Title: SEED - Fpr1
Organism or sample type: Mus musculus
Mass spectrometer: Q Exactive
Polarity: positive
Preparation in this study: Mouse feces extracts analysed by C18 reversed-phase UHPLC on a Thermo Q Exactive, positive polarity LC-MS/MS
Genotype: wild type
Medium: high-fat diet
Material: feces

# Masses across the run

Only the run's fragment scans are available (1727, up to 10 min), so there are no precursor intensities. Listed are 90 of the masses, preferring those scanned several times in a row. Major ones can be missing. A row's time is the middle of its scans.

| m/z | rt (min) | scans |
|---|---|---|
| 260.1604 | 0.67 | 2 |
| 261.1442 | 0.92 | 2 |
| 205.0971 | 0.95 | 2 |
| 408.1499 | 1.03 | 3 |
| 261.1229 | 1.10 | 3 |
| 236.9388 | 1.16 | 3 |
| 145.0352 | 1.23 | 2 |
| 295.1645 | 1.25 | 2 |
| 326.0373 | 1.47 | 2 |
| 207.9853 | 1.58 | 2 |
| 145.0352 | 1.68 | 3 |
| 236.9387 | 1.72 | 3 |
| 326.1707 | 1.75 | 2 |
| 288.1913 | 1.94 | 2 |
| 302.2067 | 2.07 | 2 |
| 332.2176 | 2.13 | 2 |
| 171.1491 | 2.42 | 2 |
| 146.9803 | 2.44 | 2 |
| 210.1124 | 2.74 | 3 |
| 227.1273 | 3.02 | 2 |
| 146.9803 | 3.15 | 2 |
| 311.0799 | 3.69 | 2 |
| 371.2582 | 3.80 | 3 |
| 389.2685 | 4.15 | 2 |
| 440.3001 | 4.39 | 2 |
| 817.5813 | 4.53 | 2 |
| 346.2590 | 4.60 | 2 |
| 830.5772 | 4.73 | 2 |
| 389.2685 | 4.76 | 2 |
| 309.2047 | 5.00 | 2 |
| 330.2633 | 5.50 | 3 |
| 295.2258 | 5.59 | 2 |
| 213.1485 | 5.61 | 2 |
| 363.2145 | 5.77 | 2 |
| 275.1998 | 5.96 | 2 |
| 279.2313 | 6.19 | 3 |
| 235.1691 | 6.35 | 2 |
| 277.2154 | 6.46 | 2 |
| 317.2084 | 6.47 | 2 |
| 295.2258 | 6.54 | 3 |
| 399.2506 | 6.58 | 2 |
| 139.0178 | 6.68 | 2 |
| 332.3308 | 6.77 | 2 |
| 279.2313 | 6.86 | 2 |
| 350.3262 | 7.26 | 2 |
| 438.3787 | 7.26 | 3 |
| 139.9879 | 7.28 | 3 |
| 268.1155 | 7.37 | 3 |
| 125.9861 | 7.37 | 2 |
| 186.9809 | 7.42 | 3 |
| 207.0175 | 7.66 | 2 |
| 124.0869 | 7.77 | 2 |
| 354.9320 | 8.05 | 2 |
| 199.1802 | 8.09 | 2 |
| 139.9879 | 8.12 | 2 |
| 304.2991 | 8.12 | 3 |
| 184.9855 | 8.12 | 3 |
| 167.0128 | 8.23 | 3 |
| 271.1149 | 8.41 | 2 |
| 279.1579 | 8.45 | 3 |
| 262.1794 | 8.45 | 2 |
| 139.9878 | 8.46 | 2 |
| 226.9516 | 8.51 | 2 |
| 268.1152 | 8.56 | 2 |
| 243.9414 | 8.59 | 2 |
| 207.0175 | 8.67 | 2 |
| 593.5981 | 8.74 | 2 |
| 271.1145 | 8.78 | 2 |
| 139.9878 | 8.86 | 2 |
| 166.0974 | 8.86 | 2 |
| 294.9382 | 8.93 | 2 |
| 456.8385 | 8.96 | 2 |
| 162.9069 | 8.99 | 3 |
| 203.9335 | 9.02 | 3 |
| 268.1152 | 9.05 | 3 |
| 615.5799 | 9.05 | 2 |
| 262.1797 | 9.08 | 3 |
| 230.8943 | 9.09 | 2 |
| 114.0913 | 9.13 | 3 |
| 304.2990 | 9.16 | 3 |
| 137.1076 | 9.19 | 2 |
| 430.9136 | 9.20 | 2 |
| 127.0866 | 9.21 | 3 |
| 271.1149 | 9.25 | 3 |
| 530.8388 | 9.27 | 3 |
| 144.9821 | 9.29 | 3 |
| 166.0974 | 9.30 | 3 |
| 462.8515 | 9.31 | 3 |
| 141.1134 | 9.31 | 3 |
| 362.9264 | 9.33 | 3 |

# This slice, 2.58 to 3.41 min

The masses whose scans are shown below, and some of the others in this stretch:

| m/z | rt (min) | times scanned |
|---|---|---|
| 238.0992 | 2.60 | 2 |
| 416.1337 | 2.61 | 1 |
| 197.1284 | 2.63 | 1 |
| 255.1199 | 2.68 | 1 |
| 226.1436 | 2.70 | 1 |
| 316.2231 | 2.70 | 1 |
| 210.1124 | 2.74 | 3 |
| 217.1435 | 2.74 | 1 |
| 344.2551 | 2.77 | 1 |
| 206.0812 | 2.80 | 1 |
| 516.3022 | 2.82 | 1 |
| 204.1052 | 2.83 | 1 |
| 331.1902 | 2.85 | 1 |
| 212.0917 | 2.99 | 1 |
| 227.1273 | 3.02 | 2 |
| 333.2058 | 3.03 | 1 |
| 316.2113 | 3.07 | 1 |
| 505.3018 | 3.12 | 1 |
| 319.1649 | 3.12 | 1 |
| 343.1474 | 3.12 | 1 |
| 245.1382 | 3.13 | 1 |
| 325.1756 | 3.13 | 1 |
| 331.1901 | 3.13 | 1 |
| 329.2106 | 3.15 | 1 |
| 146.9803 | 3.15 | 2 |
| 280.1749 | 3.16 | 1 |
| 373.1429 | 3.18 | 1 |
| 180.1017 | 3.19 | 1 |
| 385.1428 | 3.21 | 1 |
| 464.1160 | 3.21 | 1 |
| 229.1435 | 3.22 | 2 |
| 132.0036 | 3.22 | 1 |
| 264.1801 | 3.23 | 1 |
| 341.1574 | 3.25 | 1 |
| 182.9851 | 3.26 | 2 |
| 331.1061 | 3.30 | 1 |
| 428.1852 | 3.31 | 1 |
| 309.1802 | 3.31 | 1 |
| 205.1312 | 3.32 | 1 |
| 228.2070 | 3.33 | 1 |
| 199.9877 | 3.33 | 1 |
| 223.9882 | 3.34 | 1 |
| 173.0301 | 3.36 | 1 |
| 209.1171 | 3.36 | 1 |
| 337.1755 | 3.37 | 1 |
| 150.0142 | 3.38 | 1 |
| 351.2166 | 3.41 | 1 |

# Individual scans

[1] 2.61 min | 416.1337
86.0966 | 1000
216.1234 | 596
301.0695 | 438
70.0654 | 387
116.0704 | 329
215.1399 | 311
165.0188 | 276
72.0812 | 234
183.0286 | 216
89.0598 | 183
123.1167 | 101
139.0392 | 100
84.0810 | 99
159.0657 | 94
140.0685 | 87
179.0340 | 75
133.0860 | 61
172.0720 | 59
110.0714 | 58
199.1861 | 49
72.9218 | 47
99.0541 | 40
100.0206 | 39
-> Likely formula C21H21NO8 ([M+H]+, ion C21H22NO8+). A better scan would help confirm this.
Fragment ions:
  301.0695 C16H13O6+
  183.0286 C8H7O5+
  179.0340 C9H7O4+
  165.0188 C8H5O4+
  159.0657 C7H11O4+
  139.0392 C7H7O3+
  133.0860 C6H13O3+
  123.1167 C9H15+
  116.0704 C5H10NO2+
  89.0598 C4H9O2+
  86.0966 C5H12N+
  84.0810 C5H10N+
  72.0812 C4H10N+
  70.0654 C4H8N+

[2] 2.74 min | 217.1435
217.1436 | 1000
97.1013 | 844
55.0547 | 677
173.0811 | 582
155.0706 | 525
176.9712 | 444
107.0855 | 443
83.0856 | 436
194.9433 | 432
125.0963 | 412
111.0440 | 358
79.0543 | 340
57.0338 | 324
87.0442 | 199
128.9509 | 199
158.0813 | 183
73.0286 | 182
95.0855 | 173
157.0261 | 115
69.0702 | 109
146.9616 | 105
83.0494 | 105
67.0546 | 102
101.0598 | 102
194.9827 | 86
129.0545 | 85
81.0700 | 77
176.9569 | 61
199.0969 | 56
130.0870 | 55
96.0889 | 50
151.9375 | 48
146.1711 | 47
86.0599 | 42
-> Tentatively the lipid MG 8:1 (C11H20O4, [M+H]+).
Fragment ions:
  217.1436 precursor
  173.0811 C8H13O4+ (C3H8 lost)
  155.0706 C8H11O3+
  129.0545 C6H9O3+ (C5H12O lost)
  125.0963 C8H13O+ (C3H8O3 lost)
  111.0440 C6H7O2+
  107.0855 C8H11+
  101.0598 C5H9O2+
  97.1013 C7H13+
  95.0855 C7H11+
  87.0442 C4H7O2+
  83.0856 C6H11+
  83.0494 C5H7O+
  81.0700 C6H9+
  79.0543 C6H7+
  73.0286 C3H5O2+
  69.0702 C5H9+
  67.0546 C5H7+
  57.0338 C3H5O+
  55.0547 C4H7+

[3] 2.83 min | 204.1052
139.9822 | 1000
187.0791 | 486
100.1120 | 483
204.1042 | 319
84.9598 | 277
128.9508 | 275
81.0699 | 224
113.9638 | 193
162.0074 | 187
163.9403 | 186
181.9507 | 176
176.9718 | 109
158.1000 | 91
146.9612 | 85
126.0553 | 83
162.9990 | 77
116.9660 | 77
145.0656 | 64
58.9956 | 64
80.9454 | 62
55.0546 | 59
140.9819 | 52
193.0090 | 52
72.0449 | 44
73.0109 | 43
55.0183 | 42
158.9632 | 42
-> Likely formula C9H17NO2S ([M+H]+, ion C9H18NO2S+). Some main peaks are unassigned, so the spectrum may be mixed.

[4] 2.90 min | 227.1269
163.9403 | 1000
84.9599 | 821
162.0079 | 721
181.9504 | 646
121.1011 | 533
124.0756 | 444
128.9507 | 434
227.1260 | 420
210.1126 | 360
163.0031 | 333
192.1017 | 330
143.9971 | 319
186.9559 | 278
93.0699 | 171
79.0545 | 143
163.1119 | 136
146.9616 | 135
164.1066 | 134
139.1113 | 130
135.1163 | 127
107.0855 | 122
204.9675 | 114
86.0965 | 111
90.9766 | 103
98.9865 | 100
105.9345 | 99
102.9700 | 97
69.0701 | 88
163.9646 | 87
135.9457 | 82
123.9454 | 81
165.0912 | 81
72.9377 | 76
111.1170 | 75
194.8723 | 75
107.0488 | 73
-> Losses from the precursor: CH2O2 + H2O to 163.1119. Low-mass fragments fit 163.1119 C11H15O+, 135.1163 C10H15+, 121.1011 C9H13+, 111.1170 C8H15+, 107.0855 C8H11+, 93.0699 C7H9+, 86.0965 C5H12N+, 79.0545 C6H7+, 69.0701 C5H9+.

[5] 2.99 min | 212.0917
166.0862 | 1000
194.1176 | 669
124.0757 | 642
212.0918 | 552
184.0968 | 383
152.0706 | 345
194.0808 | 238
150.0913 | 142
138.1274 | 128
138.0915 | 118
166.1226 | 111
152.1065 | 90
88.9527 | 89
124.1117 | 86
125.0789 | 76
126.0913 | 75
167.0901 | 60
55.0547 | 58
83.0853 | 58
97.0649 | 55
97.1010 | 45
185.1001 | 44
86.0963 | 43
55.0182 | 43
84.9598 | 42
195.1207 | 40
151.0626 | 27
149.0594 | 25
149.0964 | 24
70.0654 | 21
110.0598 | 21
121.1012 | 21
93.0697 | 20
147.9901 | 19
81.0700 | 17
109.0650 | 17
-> Likely formula C10H13NO4 ([M+H]+, ion C10H14NO4+).
Fragment ions:
  212.0918 precursor
  194.0808 C10H12NO3+ (H2O lost)
  184.0968 C9H14NO3+ (CO lost)
  166.0862 C9H12NO2+ (CH2O2 lost)
  152.0706 C8H10NO2+ (C2H4O2 lost)
  150.0913 C9H12NO+ (CH2O3 lost)
  138.0915 C8H12NO+ (C2H2O3 lost)
  126.0913 C7H12NO+ (C3H2O3 lost)
  124.1117 C8H14N+ (C2O4 lost)
  124.0757 C7H10NO+ (C3H4O3 lost)
  97.1010 C7H13+
  97.0649 C6H9O+
  83.0853 C6H11+
  55.0547 C4H7+
  55.0182 C3H3O+

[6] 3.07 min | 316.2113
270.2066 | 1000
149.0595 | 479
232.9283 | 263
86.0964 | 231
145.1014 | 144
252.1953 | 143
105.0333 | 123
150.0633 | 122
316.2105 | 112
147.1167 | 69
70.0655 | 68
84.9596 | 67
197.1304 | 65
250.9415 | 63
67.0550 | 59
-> Ion formula probably C16H30NO5+.
Fragment ions:
  316.2105 precursor
  270.2066 C15H28NO3+ (CH2O2 lost)
  252.1953 C15H26NO2+ (CH2O2 + H2O lost)
  149.0595 C9H9O2+
  147.1167 C11H15+
  145.1014 C11H13+
  105.0333 C7H5O+
  86.0964 C5H12N+
  70.0655 C4H8N+
  67.0550 C5H7+

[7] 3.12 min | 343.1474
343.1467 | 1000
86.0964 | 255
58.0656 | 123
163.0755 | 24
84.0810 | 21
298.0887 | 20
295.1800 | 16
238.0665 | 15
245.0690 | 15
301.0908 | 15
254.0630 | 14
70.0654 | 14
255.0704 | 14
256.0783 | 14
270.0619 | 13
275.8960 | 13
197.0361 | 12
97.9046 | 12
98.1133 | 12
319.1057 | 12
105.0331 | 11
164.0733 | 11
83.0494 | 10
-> Likely formula C19H22N2O2S ([M+H]+, ion C19H23N2O2S+).
Ranked candidates for C19H22N2O2S [M+H]+:
  CC(=O)c1ccc2c(c1)N(CCCN(C)C)c1ccccc1S2=O (in silico), p=0.18
  not listed, p=0.82
Fragment ions:
  343.1467 precursor
  298.0887 C17H16NO2S+ (C2H7N lost)
  295.1800 C19H23N2O+ (OS lost)
  256.0783 C15H14NOS+ (C4H9NO lost)
  254.0630 C15H12NOS+ (C4H11NO lost)
  164.0733 C6H14NO2S+
  163.0755 C10H11O2+
  105.0331 C7H5O+
  86.0964 C5H12N+
  84.0810 C5H10N+
  83.0494 C5H7O+
  70.0654 C4H8N+
  58.0656 C3H8N+

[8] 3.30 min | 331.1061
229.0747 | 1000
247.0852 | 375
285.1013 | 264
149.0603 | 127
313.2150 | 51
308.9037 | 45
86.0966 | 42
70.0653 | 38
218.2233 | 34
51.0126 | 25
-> Losses from the precursor: CH2O2 to 285.1013. Ranked ion formulas (unconfirmed): C14H20ClN2O5+ 0.15; C12H19N4O5S+ 0.13.

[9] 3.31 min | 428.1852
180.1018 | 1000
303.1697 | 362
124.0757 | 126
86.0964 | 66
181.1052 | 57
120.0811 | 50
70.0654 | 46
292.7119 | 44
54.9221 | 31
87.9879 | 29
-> Low-mass fragments fit 124.0757 C7H10NO+, 86.0964 C5H12N+. Ranked ion formulas (unconfirmed): C19H30N3O6S+ 0.32.

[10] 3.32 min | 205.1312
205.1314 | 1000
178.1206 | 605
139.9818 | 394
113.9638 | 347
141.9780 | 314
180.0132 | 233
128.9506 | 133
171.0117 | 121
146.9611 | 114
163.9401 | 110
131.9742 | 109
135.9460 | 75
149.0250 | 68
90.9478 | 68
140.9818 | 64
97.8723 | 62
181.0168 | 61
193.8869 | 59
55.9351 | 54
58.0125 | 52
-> Ion formula probably C10H18N2NaO+. Some main peaks are unassigned, so the spectrum may be mixed.

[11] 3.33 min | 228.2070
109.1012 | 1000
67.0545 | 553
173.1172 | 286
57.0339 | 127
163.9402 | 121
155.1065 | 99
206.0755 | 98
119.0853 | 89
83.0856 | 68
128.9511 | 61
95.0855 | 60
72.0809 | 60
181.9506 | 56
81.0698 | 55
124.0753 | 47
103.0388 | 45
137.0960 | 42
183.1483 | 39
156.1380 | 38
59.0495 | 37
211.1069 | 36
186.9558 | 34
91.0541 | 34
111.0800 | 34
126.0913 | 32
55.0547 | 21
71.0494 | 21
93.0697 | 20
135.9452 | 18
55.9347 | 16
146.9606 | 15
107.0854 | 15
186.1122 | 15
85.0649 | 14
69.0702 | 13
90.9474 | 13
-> Ion formula probably C12H26N3O+. A better scan would help confirm this.
Fragment ions:
  124.0753 C7H10NO+
  119.0853 C9H11+
  109.1012 C8H13+
  95.0855 C7H11+
  83.0856 C6H11+
  81.0698 C6H9+
  72.0809 C4H10N+
  67.0545 C5H7+
  57.0339 C3H5O+

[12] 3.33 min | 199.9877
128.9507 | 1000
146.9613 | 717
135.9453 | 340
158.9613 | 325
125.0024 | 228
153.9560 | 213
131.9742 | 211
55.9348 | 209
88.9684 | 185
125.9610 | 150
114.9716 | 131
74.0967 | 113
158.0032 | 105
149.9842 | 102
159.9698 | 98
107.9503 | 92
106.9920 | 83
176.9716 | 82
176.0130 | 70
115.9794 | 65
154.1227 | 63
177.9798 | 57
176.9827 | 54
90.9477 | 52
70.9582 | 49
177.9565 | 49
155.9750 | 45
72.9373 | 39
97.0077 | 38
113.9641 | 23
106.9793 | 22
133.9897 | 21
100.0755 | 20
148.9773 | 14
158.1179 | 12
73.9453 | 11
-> Likely inorganic or metal-containing ion.

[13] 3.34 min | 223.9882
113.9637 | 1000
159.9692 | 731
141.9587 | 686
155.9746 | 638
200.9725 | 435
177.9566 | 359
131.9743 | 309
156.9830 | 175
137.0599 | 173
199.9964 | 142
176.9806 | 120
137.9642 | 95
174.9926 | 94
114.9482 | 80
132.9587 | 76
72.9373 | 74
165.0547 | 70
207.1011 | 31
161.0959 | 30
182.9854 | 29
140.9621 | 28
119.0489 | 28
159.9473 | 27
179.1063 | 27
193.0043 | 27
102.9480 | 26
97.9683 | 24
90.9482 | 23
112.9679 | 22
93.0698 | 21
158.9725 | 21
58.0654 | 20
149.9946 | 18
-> Likely inorganic or metal-containing ion.

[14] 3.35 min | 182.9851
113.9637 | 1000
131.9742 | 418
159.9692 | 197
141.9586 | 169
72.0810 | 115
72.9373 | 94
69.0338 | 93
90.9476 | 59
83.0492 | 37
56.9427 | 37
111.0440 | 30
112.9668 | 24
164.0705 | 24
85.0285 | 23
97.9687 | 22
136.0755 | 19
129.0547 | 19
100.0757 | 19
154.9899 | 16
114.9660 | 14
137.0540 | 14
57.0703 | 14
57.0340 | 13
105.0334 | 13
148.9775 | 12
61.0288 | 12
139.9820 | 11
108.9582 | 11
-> Likely inorganic or metal-containing ion.

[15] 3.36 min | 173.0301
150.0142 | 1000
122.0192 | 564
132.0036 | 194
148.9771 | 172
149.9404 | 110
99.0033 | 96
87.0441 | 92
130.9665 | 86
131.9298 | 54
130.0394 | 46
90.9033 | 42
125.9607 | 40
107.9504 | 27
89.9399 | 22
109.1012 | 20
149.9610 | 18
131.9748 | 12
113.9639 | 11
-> Likely inorganic or metal-containing ion. A better scan would help confirm this.

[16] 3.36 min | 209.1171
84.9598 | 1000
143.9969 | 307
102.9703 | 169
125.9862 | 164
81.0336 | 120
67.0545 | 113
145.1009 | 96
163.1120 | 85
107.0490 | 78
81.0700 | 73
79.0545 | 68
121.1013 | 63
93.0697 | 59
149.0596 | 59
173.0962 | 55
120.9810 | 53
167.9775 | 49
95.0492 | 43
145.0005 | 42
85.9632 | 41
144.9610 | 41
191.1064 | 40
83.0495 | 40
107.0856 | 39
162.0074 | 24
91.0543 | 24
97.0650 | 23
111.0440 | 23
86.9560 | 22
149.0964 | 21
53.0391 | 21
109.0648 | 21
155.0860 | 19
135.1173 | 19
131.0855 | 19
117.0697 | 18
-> Ion formula probably C12H17O3+. Some main peaks are unassigned, so the spectrum may be mixed.

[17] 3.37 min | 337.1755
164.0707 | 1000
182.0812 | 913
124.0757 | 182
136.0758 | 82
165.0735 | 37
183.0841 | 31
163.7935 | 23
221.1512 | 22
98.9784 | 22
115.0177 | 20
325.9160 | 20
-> Likely formula C17H24N2O5 ([M+H]+, ion C17H25N2O5+). A better scan would help confirm this.
Fragment ions:
  182.0812 C9H12NO3+
  164.0707 C9H10NO2+
  136.0758 C8H10NO+
  124.0757 C7H10NO+

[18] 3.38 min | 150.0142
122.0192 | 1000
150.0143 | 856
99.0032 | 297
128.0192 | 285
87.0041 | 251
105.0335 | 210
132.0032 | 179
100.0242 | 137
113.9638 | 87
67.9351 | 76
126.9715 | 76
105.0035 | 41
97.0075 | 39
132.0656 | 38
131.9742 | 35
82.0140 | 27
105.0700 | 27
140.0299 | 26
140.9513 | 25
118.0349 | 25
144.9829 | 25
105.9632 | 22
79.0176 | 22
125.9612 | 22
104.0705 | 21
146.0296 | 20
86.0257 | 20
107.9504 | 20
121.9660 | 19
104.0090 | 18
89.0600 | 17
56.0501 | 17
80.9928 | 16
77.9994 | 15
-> Losses from the precursor: H2O to 132.0032, CO to 122.0192.

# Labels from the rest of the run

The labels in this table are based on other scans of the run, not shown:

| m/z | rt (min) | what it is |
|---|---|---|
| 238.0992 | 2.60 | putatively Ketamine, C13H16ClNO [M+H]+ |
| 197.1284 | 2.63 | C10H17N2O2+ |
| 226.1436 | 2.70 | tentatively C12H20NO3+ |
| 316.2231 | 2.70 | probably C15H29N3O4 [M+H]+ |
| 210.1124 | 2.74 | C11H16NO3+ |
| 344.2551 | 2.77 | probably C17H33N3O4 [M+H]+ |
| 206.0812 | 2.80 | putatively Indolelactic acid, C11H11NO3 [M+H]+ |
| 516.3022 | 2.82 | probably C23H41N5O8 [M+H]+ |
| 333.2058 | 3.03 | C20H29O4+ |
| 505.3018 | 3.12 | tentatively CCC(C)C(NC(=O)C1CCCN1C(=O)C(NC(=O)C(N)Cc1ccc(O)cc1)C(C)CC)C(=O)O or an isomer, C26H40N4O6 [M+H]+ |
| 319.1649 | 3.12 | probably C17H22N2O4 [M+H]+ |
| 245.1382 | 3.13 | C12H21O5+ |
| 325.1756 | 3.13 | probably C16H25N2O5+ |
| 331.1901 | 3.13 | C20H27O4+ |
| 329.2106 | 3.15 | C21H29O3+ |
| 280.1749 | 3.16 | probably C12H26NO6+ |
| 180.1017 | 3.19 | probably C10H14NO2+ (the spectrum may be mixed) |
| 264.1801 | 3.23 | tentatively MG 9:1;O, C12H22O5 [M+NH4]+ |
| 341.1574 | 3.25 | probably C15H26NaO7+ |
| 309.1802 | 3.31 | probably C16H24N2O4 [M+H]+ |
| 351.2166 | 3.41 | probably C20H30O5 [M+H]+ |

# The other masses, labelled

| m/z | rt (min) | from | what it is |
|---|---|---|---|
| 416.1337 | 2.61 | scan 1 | probably C21H21NO8 [M+H]+ |
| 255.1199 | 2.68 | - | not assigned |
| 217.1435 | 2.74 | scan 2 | tentatively MG 8:1, C11H20O4 [M+H]+ |
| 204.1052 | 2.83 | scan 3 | probably C9H17NO2S [M+H]+ (the spectrum may be mixed) |
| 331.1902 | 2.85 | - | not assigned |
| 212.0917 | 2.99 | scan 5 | probably C10H13NO4 [M+H]+ |
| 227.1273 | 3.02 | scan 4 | not assigned |
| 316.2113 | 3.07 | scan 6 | tentatively C16H30NO5+ |
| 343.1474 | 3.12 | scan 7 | probably C19H22N2O2S [M+H]+ |
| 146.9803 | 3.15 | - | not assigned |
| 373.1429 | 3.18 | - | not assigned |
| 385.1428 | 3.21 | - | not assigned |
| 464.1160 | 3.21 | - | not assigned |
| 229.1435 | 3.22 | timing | probably [M+H-H2O]+ of the molecule that gives 264.1801 (tentatively MG 9:1;O) |
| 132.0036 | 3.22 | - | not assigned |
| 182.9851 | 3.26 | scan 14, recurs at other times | probably an inorganic or metal-containing ion (perhaps background, or a peak's tail) |
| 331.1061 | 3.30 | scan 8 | not assigned |
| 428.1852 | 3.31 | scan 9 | not assigned |
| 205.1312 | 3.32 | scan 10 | tentatively C10H18N2NaO+ (the spectrum may be mixed) |
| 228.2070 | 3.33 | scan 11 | tentatively C12H26N3O+ |
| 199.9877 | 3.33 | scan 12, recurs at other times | probably an inorganic or metal-containing ion (perhaps background, or a peak's tail) |
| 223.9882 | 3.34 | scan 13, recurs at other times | probably an inorganic or metal-containing ion (perhaps background, or a peak's tail) |
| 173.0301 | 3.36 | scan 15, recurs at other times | probably an inorganic or metal-containing ion (perhaps background, or a peak's tail) |
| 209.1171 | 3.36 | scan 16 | tentatively C12H17O3+ (the spectrum may be mixed) |
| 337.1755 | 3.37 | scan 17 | probably C17H24N2O5 [M+H]+ |
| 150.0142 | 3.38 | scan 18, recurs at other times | not assigned (perhaps background, or a peak's tail) |

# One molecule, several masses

- At 3.23 min, 2 masses probably come from one molecule, tentatively MG 9:1;O (C12H22O5): 264.1801 [M+NH4]+ and 229.1435 [M+H-H2O]+.